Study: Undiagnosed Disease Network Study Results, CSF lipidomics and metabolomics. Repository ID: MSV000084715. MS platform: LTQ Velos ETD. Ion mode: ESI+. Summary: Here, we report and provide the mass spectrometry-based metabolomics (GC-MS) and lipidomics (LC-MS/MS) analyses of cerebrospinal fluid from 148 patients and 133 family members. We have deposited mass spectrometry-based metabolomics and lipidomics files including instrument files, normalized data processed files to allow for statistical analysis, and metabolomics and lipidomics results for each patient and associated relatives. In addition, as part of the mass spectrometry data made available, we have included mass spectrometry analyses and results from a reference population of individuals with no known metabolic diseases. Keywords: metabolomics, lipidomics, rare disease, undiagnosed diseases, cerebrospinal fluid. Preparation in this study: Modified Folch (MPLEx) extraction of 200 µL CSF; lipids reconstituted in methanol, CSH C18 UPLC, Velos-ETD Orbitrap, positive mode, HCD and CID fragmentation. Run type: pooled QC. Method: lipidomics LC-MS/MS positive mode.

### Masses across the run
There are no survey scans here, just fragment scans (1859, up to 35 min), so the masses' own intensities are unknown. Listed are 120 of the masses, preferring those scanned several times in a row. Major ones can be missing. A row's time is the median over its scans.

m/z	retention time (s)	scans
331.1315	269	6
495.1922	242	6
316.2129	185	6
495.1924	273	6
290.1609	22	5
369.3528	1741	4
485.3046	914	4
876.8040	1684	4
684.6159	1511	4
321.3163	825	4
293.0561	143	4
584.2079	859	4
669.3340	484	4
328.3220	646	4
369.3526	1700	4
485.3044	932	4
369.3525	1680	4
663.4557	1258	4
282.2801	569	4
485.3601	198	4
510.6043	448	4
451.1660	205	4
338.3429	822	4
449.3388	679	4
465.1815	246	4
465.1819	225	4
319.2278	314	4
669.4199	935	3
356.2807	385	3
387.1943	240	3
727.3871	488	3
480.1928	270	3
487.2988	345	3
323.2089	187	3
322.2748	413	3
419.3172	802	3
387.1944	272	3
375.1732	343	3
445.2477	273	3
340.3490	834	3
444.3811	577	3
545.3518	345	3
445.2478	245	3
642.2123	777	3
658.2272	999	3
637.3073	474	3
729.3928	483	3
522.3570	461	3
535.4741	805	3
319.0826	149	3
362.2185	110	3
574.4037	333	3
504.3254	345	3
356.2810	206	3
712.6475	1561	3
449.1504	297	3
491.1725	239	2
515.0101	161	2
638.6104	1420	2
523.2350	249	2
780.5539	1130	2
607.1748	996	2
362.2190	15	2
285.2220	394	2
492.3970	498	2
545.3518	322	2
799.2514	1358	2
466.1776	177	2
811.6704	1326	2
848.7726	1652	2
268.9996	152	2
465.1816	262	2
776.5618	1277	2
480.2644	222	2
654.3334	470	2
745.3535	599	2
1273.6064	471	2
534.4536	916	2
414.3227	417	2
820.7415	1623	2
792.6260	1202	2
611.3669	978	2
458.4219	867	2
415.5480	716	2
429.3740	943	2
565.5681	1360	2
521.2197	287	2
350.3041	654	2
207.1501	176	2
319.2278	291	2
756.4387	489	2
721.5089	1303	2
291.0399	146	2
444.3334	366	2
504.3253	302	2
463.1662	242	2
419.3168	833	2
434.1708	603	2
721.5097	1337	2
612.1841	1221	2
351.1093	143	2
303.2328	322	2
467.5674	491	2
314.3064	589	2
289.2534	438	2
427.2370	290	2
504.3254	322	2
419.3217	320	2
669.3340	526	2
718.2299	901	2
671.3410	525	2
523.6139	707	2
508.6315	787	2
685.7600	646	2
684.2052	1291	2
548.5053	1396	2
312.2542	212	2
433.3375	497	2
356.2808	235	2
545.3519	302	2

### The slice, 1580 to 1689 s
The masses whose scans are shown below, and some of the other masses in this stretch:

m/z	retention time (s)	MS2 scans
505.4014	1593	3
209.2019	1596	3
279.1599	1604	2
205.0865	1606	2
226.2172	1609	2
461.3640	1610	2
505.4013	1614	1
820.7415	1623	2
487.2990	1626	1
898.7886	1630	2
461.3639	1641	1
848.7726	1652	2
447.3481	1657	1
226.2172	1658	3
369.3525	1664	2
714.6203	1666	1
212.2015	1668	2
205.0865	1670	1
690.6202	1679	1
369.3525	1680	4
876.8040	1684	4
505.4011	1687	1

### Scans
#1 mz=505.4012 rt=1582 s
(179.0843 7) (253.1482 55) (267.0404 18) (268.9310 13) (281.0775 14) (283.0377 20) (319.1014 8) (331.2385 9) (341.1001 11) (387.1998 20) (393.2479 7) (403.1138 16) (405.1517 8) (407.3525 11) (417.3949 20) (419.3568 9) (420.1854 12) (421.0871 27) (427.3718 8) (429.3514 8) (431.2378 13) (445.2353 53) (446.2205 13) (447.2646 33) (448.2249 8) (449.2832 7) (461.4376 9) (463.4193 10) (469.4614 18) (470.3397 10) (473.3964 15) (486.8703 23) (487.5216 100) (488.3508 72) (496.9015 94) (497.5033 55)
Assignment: Ion formula probably C30H53N2O4+. This scan alone may not settle the call.

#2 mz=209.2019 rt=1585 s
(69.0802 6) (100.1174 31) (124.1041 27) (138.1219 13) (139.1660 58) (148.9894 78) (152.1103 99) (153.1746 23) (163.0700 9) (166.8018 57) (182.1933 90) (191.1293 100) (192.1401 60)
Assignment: The ion is C13H25N2+. This scan alone may not settle the call.

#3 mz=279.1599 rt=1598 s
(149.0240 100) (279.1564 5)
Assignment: C16H23O4+; most likely C16H22O4 as [M+H]+. No structure assigned. Estimated probability 0.78. Likely class: Benzene and substituted derivatives.
Peak assignments:
- 149.0240 C8H5O3+
Candidates for C16H22O4 [M+H]+, with the chance of each:
- Dibutyl phthalate, CCCCOC(=O)c1ccccc1C(=O)OCCCC: 0.30
- Diisobutyl phthalate, CC(C)COC(=O)c1ccccc1C(=O)OCC(C)C: 0.07
- Octyl hydrogen phthalate, CCCCCCCCOC(=O)c1ccccc1C(=O)O: 0.07
- something else: 0.56

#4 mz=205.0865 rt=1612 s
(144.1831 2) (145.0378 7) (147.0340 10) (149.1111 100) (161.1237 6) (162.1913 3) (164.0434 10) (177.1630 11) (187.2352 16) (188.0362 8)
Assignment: Ion formula probably C12H13O3+. This scan alone may not settle the call. Some main peaks are unassigned, so the spectrum may be mixed.

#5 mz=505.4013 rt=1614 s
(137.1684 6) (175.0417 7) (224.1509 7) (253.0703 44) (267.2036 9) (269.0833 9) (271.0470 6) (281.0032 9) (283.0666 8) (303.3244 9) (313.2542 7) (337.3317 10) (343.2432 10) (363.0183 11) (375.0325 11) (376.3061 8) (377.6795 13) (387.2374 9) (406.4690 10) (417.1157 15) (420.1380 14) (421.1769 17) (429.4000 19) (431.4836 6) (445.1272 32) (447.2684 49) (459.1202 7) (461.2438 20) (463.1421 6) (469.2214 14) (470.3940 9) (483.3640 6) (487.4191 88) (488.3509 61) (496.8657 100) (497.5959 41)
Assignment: Ion formula probably C30H53N2O4+. This scan alone may not settle the call.

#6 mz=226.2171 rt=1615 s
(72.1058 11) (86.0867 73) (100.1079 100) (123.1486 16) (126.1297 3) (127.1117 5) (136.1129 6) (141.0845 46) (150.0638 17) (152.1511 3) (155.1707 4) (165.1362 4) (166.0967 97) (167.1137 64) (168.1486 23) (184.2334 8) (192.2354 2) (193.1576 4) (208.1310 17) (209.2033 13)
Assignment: Ion formula probably C14H28NO+. This scan alone may not settle the call.

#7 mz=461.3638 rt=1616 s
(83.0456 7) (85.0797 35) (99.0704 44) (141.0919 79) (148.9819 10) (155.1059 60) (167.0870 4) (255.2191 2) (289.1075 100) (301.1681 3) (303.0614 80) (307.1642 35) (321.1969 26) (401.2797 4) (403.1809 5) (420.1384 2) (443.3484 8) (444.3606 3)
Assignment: Ion formula probably C29H49O4+. Some main peaks are unassigned, so the spectrum may be mixed.

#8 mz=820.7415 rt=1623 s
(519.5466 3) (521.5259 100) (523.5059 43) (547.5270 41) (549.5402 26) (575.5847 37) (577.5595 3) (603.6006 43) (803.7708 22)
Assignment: The ion is C51H98NO6+. This scan alone may not settle the call.

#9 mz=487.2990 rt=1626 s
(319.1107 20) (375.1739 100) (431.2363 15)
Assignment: [M+H]+ of C29H43O4P; best candidate, uncertain: CC(C)(C)c1cc2c(c(C(C)(C)C)c1)OP(=O)(O)Oc1c(cc(C(C)(C)C)cc1C(C)(C)C)C2. Estimated probability 0.54. Likely class: Organic phosphoric acids and derivatives.
Peak assignments:
- 319.1107 C17H20O4P+
- 375.1739 C21H28O4P+
- 431.2363 C25H36O4P+
Candidates for C29H43O4P [M+H]+, with the chance of each:
- CC(C)(C)c1cc2c(c(C(C)(C)C)c1)OP(=O)(O)Oc1c(cc(C(C)(C)C)cc1C(C)(C)C)C2: 0.54
- CC(C)(C)c1ccc2c(C(C)(C)C)c1Cc1c(C(C)(C)C)ccc(c1C(C)(C)C)OP(=O)(O)O2: 0.04
- COP1(=O)Oc2c(cc(C(C)(C)C)cc2C(C)(C)C)-c2cc(C(C)(C)C)cc(C(C)(C)C)c2O1: 0.04
- CC(C)(C)c1cc2c(c(C(C)(C)C)c1)Cc1c(cc(C(C)(C)C)cc1C(C)(C)C)OP(=O)(O)O2: 0.04
- something else: 0.34

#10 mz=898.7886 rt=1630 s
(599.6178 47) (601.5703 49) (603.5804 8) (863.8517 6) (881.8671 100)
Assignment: Ion formula probably C57H104NO6+. This scan alone may not settle the call. Some main peaks are unassigned, so the spectrum may be mixed.

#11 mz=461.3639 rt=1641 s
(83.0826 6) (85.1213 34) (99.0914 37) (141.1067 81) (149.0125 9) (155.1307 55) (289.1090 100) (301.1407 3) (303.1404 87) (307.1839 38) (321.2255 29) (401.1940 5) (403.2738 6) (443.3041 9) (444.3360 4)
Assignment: The ion is C29H49O4+. This scan alone may not settle the call. Some main peaks are unassigned, so the spectrum may be mixed.

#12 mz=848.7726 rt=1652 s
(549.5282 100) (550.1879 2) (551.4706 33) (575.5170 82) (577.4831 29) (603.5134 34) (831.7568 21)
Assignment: C53H102NO6+; most likely C53H98O6 as [M+NH4]+. No structure assigned. Estimated probability 0.82.
Peak assignments:
- 549.5282 C36H69O3+
- 551.4706 C34H63O5+
- 577.4831 C36H65O5+

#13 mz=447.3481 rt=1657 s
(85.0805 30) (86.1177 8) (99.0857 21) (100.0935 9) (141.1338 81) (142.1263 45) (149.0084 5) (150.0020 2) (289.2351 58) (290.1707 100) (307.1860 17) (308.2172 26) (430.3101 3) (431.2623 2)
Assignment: Ion formula probably C28H47O4+. This scan alone may not settle the call. Some main peaks are unassigned, so the spectrum may be mixed.

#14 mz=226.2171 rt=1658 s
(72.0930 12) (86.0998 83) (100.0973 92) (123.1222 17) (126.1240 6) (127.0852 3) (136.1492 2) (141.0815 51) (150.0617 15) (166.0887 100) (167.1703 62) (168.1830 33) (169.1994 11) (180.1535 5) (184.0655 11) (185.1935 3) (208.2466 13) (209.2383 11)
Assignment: Ion formula probably C14H28NO+. This scan alone may not settle the call.

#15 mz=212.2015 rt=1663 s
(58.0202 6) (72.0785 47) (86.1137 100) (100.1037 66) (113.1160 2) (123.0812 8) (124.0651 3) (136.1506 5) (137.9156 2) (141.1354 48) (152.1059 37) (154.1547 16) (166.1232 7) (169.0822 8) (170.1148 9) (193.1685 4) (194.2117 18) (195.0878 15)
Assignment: Ion formula probably C13H26NO+. This scan alone may not settle the call. Some main peaks are unassigned, so the spectrum may be mixed.

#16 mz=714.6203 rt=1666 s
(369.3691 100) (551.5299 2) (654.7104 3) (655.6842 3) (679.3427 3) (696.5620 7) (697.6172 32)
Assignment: Ion formula probably C49H80NO2+. This scan alone may not settle the call.

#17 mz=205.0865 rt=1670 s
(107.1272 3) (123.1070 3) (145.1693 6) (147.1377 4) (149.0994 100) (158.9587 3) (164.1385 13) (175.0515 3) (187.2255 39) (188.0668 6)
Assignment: Ion formula probably C12H13O3+. This scan alone may not settle the call. Some main peaks are unassigned, so the spectrum may be mixed.

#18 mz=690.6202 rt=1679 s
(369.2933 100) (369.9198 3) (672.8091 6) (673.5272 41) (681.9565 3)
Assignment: Ion formula probably C47H80NO2+. This scan alone may not settle the call. Some main peaks are unassigned, so the spectrum may be mixed.

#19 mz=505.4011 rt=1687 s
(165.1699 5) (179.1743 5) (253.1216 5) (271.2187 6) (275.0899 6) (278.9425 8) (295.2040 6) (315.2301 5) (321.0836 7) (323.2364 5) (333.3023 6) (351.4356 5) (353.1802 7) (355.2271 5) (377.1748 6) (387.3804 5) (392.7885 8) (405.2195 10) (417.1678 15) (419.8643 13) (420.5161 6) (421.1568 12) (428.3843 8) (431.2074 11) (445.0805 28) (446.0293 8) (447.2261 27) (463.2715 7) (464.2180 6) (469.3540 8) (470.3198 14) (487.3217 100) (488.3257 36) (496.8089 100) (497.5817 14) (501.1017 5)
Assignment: Ion formula probably C30H53N2O4+. This scan alone may not settle the call.

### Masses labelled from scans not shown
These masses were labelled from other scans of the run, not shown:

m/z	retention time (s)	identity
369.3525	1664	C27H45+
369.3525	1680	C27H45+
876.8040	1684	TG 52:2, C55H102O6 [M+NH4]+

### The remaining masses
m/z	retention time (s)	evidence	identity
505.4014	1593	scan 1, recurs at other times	tentatively C30H53N2O4+ (perhaps background, or a peak's tail)
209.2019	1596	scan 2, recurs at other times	probably C13H25N2+ (perhaps background, or a peak's tail)
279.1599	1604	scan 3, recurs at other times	probably C16H22O4 [M+H]+ (perhaps background, or a peak's tail)
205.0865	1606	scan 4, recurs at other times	tentatively C12H13O3+ (the spectrum may be mixed) (perhaps background, or a peak's tail)
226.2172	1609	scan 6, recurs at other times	tentatively C14H28NO+ (perhaps background, or a peak's tail)
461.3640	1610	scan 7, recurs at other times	tentatively C29H49O4+ (the spectrum may be mixed) (perhaps background, or a peak's tail)
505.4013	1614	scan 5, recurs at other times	tentatively C30H53N2O4+ (perhaps background, or a peak's tail)
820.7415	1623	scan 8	probably C51H98NO6+
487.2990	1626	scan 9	tentatively CC(C)(C)c1cc2c(c(C(C)(C)C)c1)OP(=O)(O)Oc1c(cc(C(C)(C)C)cc1C(C)(C)C)C2, C29H43O4P [M+H]+, usually a lab contaminant
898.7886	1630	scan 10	tentatively C57H104NO6+ (the spectrum may be mixed)
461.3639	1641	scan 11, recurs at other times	probably C29H49O4+ (the spectrum may be mixed) (perhaps background, or a peak's tail)
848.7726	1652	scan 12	probably C53H98O6 [M+NH4]+
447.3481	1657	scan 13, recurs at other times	tentatively C28H47O4+ (the spectrum may be mixed) (perhaps background, or a peak's tail)
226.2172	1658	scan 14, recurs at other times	tentatively C14H28NO+ (perhaps background, or a peak's tail)
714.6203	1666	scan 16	tentatively C49H80NO2+
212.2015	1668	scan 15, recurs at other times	tentatively C13H26NO+ (the spectrum may be mixed) (perhaps background, or a peak's tail)
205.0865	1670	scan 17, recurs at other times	tentatively C12H13O3+ (the spectrum may be mixed) (perhaps background, or a peak's tail)
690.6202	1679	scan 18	tentatively C47H80NO2+ (the spectrum may be mixed)
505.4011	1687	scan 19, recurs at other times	tentatively C30H53N2O4+ (perhaps background, or a peak's tail)